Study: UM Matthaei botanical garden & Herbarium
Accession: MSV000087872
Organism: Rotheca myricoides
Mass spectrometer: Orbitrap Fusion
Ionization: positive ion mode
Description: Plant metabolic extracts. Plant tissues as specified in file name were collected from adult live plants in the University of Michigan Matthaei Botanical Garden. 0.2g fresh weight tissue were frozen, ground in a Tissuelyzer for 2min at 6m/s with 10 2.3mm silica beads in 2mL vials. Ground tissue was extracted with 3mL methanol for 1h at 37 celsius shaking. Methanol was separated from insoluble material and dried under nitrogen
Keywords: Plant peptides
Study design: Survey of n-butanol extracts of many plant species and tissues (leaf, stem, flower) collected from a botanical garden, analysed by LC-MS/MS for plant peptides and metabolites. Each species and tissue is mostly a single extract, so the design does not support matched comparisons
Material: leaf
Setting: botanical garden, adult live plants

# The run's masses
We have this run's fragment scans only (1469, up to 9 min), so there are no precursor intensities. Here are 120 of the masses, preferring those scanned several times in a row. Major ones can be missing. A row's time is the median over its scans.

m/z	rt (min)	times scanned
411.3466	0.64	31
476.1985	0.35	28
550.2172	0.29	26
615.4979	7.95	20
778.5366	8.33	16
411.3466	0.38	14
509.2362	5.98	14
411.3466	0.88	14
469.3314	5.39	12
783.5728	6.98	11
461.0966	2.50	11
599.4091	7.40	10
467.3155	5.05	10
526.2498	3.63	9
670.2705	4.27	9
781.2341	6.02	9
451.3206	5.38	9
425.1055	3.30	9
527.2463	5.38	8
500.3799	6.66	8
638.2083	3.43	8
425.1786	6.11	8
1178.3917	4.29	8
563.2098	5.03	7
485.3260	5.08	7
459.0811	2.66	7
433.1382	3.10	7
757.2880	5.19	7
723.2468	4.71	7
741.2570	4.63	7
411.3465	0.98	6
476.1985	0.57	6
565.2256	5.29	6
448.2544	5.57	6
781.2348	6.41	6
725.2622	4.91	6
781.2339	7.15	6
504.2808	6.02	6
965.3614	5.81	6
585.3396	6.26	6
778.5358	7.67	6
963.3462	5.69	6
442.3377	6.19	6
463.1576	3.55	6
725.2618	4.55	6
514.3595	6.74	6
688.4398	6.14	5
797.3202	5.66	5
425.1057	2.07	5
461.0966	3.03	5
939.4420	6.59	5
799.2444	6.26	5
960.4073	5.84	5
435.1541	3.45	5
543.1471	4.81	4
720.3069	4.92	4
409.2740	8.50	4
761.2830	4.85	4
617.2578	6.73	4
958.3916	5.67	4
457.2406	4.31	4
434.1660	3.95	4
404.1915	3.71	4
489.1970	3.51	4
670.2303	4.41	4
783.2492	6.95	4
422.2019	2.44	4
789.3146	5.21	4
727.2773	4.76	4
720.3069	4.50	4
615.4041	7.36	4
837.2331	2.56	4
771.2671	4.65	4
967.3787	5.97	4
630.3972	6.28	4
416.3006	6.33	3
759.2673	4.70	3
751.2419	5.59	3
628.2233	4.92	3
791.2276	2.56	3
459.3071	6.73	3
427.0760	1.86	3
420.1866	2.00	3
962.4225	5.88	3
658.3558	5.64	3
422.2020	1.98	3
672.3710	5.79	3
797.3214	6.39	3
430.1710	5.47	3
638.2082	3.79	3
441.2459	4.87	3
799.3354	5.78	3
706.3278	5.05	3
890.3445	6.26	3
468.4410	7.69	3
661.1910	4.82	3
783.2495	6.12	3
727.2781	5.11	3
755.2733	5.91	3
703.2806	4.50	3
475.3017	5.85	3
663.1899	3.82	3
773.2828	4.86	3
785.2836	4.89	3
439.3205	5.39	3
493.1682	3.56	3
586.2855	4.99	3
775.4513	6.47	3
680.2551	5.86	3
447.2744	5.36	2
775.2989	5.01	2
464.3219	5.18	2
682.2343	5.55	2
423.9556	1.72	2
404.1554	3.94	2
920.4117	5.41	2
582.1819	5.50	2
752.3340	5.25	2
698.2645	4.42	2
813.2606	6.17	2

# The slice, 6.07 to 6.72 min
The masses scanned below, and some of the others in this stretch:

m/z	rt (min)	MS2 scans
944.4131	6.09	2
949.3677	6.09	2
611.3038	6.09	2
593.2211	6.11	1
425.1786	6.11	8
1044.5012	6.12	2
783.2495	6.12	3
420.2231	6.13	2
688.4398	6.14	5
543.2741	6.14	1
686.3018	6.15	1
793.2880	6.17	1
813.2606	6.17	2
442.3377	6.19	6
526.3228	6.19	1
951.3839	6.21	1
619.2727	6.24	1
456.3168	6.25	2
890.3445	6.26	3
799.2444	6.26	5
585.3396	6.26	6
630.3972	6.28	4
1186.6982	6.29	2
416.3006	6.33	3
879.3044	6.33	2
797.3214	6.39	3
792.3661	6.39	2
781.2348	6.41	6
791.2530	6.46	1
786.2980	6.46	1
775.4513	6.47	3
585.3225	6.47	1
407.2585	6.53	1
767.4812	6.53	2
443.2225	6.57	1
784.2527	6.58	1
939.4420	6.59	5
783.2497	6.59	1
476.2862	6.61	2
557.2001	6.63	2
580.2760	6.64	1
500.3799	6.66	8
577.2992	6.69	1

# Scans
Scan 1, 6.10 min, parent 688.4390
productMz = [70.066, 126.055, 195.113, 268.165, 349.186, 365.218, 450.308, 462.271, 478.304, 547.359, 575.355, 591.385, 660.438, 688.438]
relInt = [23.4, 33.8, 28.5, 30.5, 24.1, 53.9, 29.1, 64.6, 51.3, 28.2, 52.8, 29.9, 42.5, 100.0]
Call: Ion C35H58N7O7+, likely [M+H]+ of C35H57N7O7; structure open. Confidence 1.00. Class: Carboxylic acids and derivatives.
Peak formulas, by exact mass: 688.438: C35H58N7O7+ precursor; 591.385: C30H51N6O6+ (loss of C5H7NO); 575.355: C29H47N6O6+; 547.359: C28H47N6O5+; 478.304: C24H40N5O5+; 462.271: C23H36N5O5+; 450.308: C23H40N5O4+; 365.218: C18H29N4O4+; 349.186: C17H25N4O4+; 195.113: C10H15N2O2+; 126.055: C6H8NO2+; 70.066: C4H8N+

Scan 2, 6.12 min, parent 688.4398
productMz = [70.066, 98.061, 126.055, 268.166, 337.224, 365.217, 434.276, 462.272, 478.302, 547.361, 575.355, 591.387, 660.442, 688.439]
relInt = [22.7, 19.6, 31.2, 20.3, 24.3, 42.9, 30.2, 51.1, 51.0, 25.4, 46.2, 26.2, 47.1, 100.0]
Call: Ion C35H58N7O7+, likely [M+H]+ of C35H57N7O7; structure open. Confidence 1.00. Class: Carboxylic acids and derivatives.
Peak formulas, by exact mass: 688.439: C35H58N7O7+ precursor; 660.442: C34H58N7O6+ (loss of CO); 591.387: C30H51N6O6+ (loss of C5H7NO); 575.355: C29H47N6O6+; 478.302: C24H40N5O5+; 462.272: C23H36N5O5+; 434.276: C22H36N5O4+; 268.166: C13H22N3O3+; 126.055: C6H8NO2+; 98.061: C5H8NO+; 70.066: C4H8N+

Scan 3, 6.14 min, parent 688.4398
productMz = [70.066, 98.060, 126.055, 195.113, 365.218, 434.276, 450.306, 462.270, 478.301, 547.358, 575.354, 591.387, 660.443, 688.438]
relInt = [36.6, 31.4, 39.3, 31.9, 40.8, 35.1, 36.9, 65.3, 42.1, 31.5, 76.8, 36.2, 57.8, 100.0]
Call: Ion C35H58N7O7+, likely [M+H]+ of C35H57N7O7; structure open. Confidence 1.00. Class: Carboxylic acids and derivatives.
Peak formulas, by exact mass: 688.438: C35H58N7O7+ precursor; 660.443: C34H58N7O6+ (loss of CO); 591.387: C30H51N6O6+ (loss of C5H7NO); 575.354: C29H47N6O6+; 547.358: C28H47N6O5+; 434.276: C22H36N5O4+; 365.218: C18H29N4O4+; 195.113: C10H15N2O2+; 126.055: C6H8NO2+; 98.060: C5H8NO+; 70.066: C4H8N+

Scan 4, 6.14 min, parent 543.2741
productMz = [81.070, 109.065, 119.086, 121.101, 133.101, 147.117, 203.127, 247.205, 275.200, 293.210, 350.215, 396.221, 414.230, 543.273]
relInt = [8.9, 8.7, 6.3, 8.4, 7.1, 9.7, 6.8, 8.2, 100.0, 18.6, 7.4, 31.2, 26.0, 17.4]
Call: Formula candidates: C26H43N2O8S+, score 0.51. If C26H43N2O8S+: fragment formulas: 396.221 C21H34NO4S+, 350.215 C20H32NO2S+, 293.210 C18H29O3+, 275.200 C18H27O2+, 247.205 C17H27O+, 203.127 C10H19O4+, 147.117 C11H15+, 133.101 C10H13+, 121.101 C9H13+, 119.086 C9H11+, 109.065 C7H9O+, 81.070 C6H9+.

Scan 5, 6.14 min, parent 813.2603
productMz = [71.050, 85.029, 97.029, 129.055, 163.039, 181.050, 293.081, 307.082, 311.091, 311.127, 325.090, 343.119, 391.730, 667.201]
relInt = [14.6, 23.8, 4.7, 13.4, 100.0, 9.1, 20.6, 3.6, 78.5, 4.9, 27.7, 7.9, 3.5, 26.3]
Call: Ion C40H45O18+, likely [M+H]+ of C40H44O18; structure open. Confidence 0.73.
Peak formulas, by exact mass: 667.201: C34H35O14+; 343.119: C19H19O6+; 311.127: C19H19O4+; 311.091: C18H15O5+; 293.081: C18H13O4+; 181.050: C9H9O4+; 163.039: C9H7O3+; 129.055: C6H9O3+; 97.029: C5H5O2+; 85.029: C4H5O2+; 71.050: C4H7O+

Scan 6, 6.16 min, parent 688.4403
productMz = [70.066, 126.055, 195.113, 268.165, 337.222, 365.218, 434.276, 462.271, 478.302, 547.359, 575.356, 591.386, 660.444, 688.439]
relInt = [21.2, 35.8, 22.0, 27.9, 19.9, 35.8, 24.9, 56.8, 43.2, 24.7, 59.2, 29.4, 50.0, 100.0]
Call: Ion C35H58N7O7+, likely [M+H]+ of C35H57N7O7; structure open. Confidence 1.00. Class: Carboxylic acids and derivatives.
Peak formulas, by exact mass: 688.439: C35H58N7O7+ precursor; 660.444: C34H58N7O6+ (loss of CO); 591.386: C30H51N6O6+ (loss of C5H7NO); 575.356: C29H47N6O6+; 547.359: C28H47N6O5+; 478.302: C24H40N5O5+; 462.271: C23H36N5O5+; 434.276: C22H36N5O4+; 365.218: C18H29N4O4+; 268.165: C13H22N3O3+; 195.113: C10H15N2O2+; 126.055: C6H8NO2+; 70.066: C4H8N+

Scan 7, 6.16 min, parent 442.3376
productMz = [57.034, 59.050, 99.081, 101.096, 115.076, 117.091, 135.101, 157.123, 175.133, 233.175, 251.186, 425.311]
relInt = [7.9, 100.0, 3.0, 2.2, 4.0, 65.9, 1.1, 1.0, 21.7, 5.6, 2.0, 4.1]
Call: Likely PPG (7), CC(O)COC(C)COC(C)COC(C)COC(C)COC(C)COC(C)CO (C21H44O8, [M+NH4]+). Confidence 0.86. Class: Organooxygen compounds.
Peak formulas, by exact mass: 425.311: C21H45O8+ (loss of NH3); 233.175: C12H25O4+; 175.133: C9H19O3+; 117.091: C6H13O2+; 59.050: C3H7O+; 57.034: C3H5O+
Structure candidates for C21H44O8 [M+NH4]+, most likely first: PPG (7), CC(O)COC(C)COC(C)COC(C)COC(C)COC(C)COC(C)CO (0.86); CC(O)COCC(C)OCC(C)OCC(C)OCC(C)OCC(C)OCC(C)O (0.03); none of these (0.11)

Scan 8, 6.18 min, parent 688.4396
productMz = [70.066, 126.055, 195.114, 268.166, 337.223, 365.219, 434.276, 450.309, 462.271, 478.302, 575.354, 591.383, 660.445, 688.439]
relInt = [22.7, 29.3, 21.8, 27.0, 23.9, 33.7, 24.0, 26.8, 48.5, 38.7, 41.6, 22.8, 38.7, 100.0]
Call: Ion C35H58N7O7+, likely [M+H]+ of C35H57N7O7; structure open. Confidence 1.00. Class: Carboxylic acids and derivatives.
Peak formulas, by exact mass: 688.439: C35H58N7O7+ precursor; 660.445: C34H58N7O6+ (loss of CO); 575.354: C29H47N6O6+; 478.302: C24H40N5O5+; 462.271: C23H36N5O5+; 450.309: C23H40N5O4+; 434.276: C22H36N5O4+; 365.219: C18H29N4O4+; 268.166: C13H22N3O3+; 195.114: C10H15N2O2+; 126.055: C6H8NO2+; 70.066: C4H8N+

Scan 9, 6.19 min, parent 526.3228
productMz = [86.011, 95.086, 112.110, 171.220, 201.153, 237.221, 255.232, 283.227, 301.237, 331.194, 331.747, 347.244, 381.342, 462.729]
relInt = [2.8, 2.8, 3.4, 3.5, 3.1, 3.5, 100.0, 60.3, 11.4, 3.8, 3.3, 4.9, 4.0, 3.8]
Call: Ion formula probably C24H48NO11+. This scan alone may not settle the call. Confidence 0.68.
Peak formulas, by exact mass: 347.244: C18H35O6+; 301.237: C17H33O4+; 283.227: C17H31O3+; 255.232: C16H31O2+
Structure candidates for C24H44O11 [M+NH4]+, most likely first: CC(O)CCC1C(C)CC(OC2OC(COC3OCC(O)(CO)C3O)C(O)C(O)C2O)CC1(C)C (0.04); CC(O)CCC1C(C)CC(OC2OC(COC3OCC(O)C(O)C3O)C(O)C(O)C2O)CC1(C)C (0.04); CC(CCC1C(C)CC(O)CC1(C)C)OC1OC(COC2OCC(O)(CO)C2O)C(O)C(O)C1O (0.03); none of these (0.89)

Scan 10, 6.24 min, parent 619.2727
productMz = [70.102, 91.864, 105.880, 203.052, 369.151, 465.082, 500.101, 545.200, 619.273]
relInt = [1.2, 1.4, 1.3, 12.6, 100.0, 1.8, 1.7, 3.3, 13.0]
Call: Ion formula probably C30H44NaO12+. Confidence 0.73.
Peak formulas, by exact mass: 619.273: C30H44NaO12+ precursor; 369.151: C16H26NaO8+; 203.052: C6H12NaO6+

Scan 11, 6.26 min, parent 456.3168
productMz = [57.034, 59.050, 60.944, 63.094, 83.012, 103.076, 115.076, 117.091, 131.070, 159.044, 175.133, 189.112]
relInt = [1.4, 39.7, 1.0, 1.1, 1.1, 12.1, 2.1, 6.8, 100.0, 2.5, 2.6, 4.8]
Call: Ion C21H46NO9+, likely [M+NH4]+ of C21H42O9; structure open. Confidence 0.99. Class: Organooxygen compounds.
Peak formulas, by exact mass: 189.112: C9H17O4+; 131.070: C6H11O3+; 117.091: C6H13O2+; 103.076: C5H11O2+; 59.050: C3H7O+
Structure candidates for C21H42O9 [M+NH4]+, most likely first: CC(O)COC(C)COC(C)COC(C)COC(C)COC(C)COC(C)C(=O)O (in silico) (0.15); CC(O)COC(C)COC(C)COC(C)COC(C)COC(C)COCCC(=O)O (0.05); none of these (0.80)

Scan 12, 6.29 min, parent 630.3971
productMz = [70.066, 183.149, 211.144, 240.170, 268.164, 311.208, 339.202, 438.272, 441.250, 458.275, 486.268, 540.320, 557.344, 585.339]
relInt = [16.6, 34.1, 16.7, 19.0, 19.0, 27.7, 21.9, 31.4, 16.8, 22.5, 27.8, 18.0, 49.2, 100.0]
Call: Mass differences fit C2H7N to 585.339. Low-mass fragments fit 70.066 C4H8N+. Possible markers: 70.066 (proline immonium).

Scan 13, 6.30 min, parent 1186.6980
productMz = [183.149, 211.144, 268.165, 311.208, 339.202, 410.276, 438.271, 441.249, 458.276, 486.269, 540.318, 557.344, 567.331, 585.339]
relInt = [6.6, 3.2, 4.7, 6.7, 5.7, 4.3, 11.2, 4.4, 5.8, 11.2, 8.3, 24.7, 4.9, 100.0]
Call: The ion is C60H92N13O12+. This ion alone may not settle the call. Much of the strong signal is not assigned to this ion.

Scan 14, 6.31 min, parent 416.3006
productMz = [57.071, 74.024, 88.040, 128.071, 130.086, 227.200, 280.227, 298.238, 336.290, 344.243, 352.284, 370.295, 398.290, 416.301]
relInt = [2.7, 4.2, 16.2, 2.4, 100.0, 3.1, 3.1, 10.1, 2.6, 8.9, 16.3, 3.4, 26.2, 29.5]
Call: Ion C22H42NO6+, likely [M+H]+ of C22H41NO6; structure open. Confidence 0.77. Class: Carboxylic acids and derivatives.
Peak formulas, by exact mass: 416.301: C22H42NO6+ precursor; 398.290: C22H40NO5+ (loss of H2O); 352.284: C21H38NO3+ (loss of CH2O2 + H2O); 344.243: C18H34NO5+ (loss of C4H8O); 298.238: C17H32NO3+; 130.086: C6H12NO2+; 88.040: C3H6NO2+; 74.024: C2H4NO2+

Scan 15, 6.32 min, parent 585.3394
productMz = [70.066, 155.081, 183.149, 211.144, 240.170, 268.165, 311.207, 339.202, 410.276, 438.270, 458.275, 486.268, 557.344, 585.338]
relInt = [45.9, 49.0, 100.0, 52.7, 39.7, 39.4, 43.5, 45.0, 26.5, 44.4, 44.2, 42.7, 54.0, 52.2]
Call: Tentatively CCC(C)C1NC(=O)C2CCCN2C(=O)CNC(=O)C(C)NC(=O)C(Cc2ccccc2)NC(=O)C(C(C)C)NC1=O or a related isomer (C30H44N6O6, [M+H]+). Confidence 0.52. Class: Carboxylic acids and derivatives.
Peak formulas, by exact mass: 585.338: C30H45N6O6+ precursor; 557.344: C29H45N6O5+ (loss of CO); 458.275: C24H36N5O4+; 438.270: C21H36N5O5+; 410.276: C20H36N5O4+; 339.202: C16H27N4O4+; 311.207: C15H27N4O3+; 268.165: C13H22N3O3+; 240.170: C12H22N3O2+; 211.144: C11H19N2O2+; 183.149: C10H19N2O+; 155.081: C7H11N2O2+; 70.066: C4H8N+
Structure candidates for C30H44N6O6 [M+H]+, most likely first: CCC(C)C1NC(=O)C2CCCN2C(=O)CNC(=O)C(C)NC(=O)C(Cc2ccccc2)NC(=O)C(C(C)C)NC1=O (0.14); none of these (0.86)

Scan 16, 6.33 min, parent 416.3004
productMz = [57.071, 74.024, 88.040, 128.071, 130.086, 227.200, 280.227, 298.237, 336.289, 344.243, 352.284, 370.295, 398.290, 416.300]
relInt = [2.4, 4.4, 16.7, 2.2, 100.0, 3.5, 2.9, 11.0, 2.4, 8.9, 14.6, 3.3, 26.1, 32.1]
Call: Ion C22H42NO6+, likely [M+H]+ of C22H41NO6; structure open. Confidence 0.77. Class: Carboxylic acids and derivatives.
Peak formulas, by exact mass: 416.300: C22H42NO6+ precursor; 398.290: C22H40NO5+ (loss of H2O); 352.284: C21H38NO3+ (loss of CH2O2 + H2O); 344.243: C18H34NO5+ (loss of C4H8O); 298.237: C17H32NO3+; 130.086: C6H12NO2+; 88.040: C3H6NO2+; 74.024: C2H4NO2+

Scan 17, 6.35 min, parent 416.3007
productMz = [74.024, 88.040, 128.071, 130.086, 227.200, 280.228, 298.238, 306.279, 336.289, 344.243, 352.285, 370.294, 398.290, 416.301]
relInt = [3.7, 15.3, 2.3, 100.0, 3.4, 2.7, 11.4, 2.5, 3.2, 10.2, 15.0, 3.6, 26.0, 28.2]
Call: Ion C22H42NO6+, likely [M+H]+ of C22H41NO6; structure open. Confidence 0.77. Class: Carboxylic acids and derivatives.
Peak formulas, by exact mass: 416.301: C22H42NO6+ precursor; 398.290: C22H40NO5+ (loss of H2O); 352.285: C21H38NO3+ (loss of CH2O2 + H2O); 344.243: C18H34NO5+ (loss of C4H8O); 298.238: C17H32NO3+; 130.086: C6H12NO2+; 88.040: C3H6NO2+

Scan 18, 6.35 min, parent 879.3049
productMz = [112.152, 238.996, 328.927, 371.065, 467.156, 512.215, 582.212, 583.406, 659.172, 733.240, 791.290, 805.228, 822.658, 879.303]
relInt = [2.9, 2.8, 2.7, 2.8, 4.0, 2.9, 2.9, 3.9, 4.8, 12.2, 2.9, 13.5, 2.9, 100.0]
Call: Ion formula probably C40H51N2O20+. This ion alone may not settle the call. Confidence 0.68.
Peak formulas, by exact mass: 879.303: C40H51N2O20+ precursor; 805.228: C36H41N2O19+ (loss of C4H10O); 791.290: C37H47N2O17+ (loss of C3H4O3); 659.172: C30H31N2O15+; 512.215: C24H34NO11+; 371.065: C21H11N2O5+

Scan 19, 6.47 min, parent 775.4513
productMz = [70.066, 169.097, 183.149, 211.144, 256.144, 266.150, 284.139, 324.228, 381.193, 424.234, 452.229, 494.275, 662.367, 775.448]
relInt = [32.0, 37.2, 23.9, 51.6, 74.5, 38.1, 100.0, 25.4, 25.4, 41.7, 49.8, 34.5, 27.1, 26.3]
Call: Low-mass fragments fit 70.066 C4H8N+. Possible markers: 70.066 (proline immonium).

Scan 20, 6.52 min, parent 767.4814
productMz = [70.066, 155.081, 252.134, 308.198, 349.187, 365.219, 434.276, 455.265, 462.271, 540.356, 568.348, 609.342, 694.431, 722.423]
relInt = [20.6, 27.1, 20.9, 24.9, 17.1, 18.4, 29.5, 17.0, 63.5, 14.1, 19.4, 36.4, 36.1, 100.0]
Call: Mass differences fit C2H7N to 722.423. Low-mass fragments fit 70.066 C4H8N+. Possible markers: 70.066 (proline immonium).

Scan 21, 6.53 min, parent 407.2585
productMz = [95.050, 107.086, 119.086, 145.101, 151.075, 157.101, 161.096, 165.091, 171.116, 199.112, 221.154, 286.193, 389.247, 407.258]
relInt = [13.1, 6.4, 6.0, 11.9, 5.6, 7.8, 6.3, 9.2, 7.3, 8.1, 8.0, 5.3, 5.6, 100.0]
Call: Ion formula probably C27H35O3+. Confidence 0.84.
Peak formulas, by exact mass: 407.258: C27H35O3+ precursor; 389.247: C27H33O2+ (loss of H2O); 286.193: C19H26O2+•; 221.154: C14H21O2+; 199.112: C14H15O+; 171.116: C13H15+; 165.091: C10H13O2+; 161.096: C11H13O+; 157.101: C12H13+; 151.075: C9H11O2+; 145.101: C11H13+; 119.086: C9H11+; 107.086: C8H11+; 95.050: C6H7O+

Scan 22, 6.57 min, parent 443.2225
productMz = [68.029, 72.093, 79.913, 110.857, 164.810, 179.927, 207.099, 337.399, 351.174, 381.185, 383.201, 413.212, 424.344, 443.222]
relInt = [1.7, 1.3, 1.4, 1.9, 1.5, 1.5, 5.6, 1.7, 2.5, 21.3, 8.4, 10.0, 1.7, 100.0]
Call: Ion formula probably C16H32N6NaO7+. Confidence 0.66.
Peak formulas, by exact mass: 443.222: C16H32N6NaO7+ precursor; 413.212: C15H30N6NaO6+ (loss of CH2O); 383.201: C14H28N6NaO5+ (loss of C2H4O2); 381.185: C14H26N6NaO5+ (loss of C2H6O2); 351.174: C13H24N6NaO4+ (loss of C3H8O3)

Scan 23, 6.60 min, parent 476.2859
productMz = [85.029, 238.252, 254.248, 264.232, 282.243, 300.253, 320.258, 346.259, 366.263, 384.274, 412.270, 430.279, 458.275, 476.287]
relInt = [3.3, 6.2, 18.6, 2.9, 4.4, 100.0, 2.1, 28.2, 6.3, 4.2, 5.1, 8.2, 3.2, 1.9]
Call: Ion C23H42NO9+, likely [M+H]+ of C23H41NO9; structure open. Confidence 0.86. Class: Carboxylic acids and derivatives.
Peak formulas, by exact mass: 476.287: C23H42NO9+ precursor; 430.279: C22H40NO7+ (loss of CH2O2); 412.270: C22H38NO6+ (loss of CH2O2 + H2O); 384.274: C21H38NO5+ (loss of C2H4O4); 366.263: C21H36NO4+; 346.259: C18H36NO5+; 300.253: C17H34NO3+; 282.243: C17H32NO2+; 254.248: C16H32NO+; 238.252: C16H32N+

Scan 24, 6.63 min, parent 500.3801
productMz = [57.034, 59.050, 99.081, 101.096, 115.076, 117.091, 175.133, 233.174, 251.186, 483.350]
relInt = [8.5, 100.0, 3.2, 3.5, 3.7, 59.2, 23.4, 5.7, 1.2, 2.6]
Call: Likely PPG (8), CC(O)COC(C)COC(C)COC(C)COC(C)COC(C)COC(C)COC(C)CO (C24H50O9, [M+NH4]+). Confidence 0.72. Class: Organooxygen compounds.
Peak formulas, by exact mass: 233.174: C12H25O4+; 175.133: C9H19O3+; 117.091: C6H13O2+; 59.050: C3H7O+; 57.034: C3H5O+
Structure candidates for C24H50O9 [M+NH4]+, most likely first: PPG (8), CC(O)COC(C)COC(C)COC(C)COC(C)COC(C)COC(C)COC(C)CO (0.72); CC(O)COC(C)COC(C)COC(C)COCC(C)OCC(C)OCC(C)OCC(C)O (0.06); none of these (0.22)

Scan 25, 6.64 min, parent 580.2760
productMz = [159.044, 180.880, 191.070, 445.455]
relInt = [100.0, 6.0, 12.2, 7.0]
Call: Ion C29H42NO11+, likely [M+NH4]+ of C29H38O11; structure open. This scan alone may not settle the call. Confidence 0.88.
Peak formulas, by exact mass: 191.070: C11H11O3+; 159.044: C10H7O2+

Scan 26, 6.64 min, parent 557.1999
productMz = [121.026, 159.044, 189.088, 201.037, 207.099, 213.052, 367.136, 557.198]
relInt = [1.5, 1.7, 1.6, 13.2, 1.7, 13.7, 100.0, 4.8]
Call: Ion formula probably C27H34NaO11+. This ion alone may not settle the call. Confidence 0.57.
Peak formulas, by exact mass: 557.198: C27H34NaO11+ precursor; 367.136: C16H24NaO8+; 213.052: C11H10NaO3+; 201.037: C6H10NaO6+

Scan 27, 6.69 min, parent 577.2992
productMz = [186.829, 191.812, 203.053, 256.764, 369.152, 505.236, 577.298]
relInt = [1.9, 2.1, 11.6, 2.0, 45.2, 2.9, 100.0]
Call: Ion formula probably C29H46NaO10+. Confidence 0.51.
Peak formulas, by exact mass: 577.298: C29H46NaO10+ precursor; 369.152: C16H26NaO8+; 203.053: C6H12NaO6+

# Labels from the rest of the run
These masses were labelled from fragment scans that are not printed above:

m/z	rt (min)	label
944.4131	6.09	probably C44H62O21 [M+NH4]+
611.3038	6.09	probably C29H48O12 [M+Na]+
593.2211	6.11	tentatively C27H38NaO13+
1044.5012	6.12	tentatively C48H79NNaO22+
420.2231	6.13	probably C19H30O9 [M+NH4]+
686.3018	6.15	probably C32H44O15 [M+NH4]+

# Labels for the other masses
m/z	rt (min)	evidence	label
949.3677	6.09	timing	probably [M+Na]+ of the molecule that gives 944.4131 (C44H62O21)
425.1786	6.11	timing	probably [M+Na]+ of the molecule that gives 420.2231 (C19H30O9)
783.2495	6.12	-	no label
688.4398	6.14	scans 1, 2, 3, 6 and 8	probably C35H57N7O7 [M+H]+
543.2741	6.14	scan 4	no label
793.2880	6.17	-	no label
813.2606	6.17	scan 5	probably C40H44O18 [M+H]+
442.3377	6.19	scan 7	likely PPG (7), C21H44O8 [M+NH4]+, usually a lab contaminant
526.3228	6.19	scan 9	tentatively C24H48NO11+
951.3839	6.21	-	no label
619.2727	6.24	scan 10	tentatively C30H44NaO12+
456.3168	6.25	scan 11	probably C21H42O9 [M+NH4]+
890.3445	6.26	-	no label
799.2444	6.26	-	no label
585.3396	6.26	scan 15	tentatively CCC(C)C1NC(=O)C2CCCN2C(=O)CNC(=O)C(C)NC(=O)C(Cc2ccccc2)NC(=O)C(C(C)C)NC1=O or an isomer, C30H44N6O6 [M+H]+
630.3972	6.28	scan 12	no label
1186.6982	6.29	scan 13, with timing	probably [2M+NH4]+ of the molecule that gives 585.3396 (C30H44N6O6)
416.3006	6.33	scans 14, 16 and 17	probably C22H41NO6 [M+H]+
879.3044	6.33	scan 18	tentatively C40H51N2O20+
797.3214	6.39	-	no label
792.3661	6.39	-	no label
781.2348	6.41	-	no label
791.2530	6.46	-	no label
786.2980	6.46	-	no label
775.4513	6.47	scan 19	no label
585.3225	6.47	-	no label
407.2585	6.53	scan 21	tentatively C27H35O3+
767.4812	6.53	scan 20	no label
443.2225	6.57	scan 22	tentatively C16H32N6NaO7+
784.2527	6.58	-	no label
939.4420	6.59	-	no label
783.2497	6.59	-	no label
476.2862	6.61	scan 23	probably C23H41NO9 [M+H]+
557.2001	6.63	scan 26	tentatively C27H34NaO11+
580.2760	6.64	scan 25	probably C29H38O11 [M+NH4]+
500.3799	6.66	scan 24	likely PPG (8), C24H50O9 [M+NH4]+, usually a lab contaminant
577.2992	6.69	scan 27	tentatively C29H46NaO10+

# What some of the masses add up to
- At 6.09 min, 2 masses probably come from one molecule, C44H62O21: 944.4131 [M+NH4]+ and 949.3677 [M+Na]+.
- At 6.13 min, 2 masses probably come from one molecule, C19H30O9: 420.2231 [M+NH4]+ and 425.1786 [M+Na]+.
- At 6.26 min, 2 masses probably come from one molecule, tentatively CCC(C)C1NC(=O)C2CCCN2C(=O)CNC(=O)C(C)NC(=O)C(Cc2ccccc2)NC(=O)C(C(C)C)NC1=O or an isomer (C30H44N6O6): 585.3396 [M+H]+ and 1186.6982 [2M+NH4]+.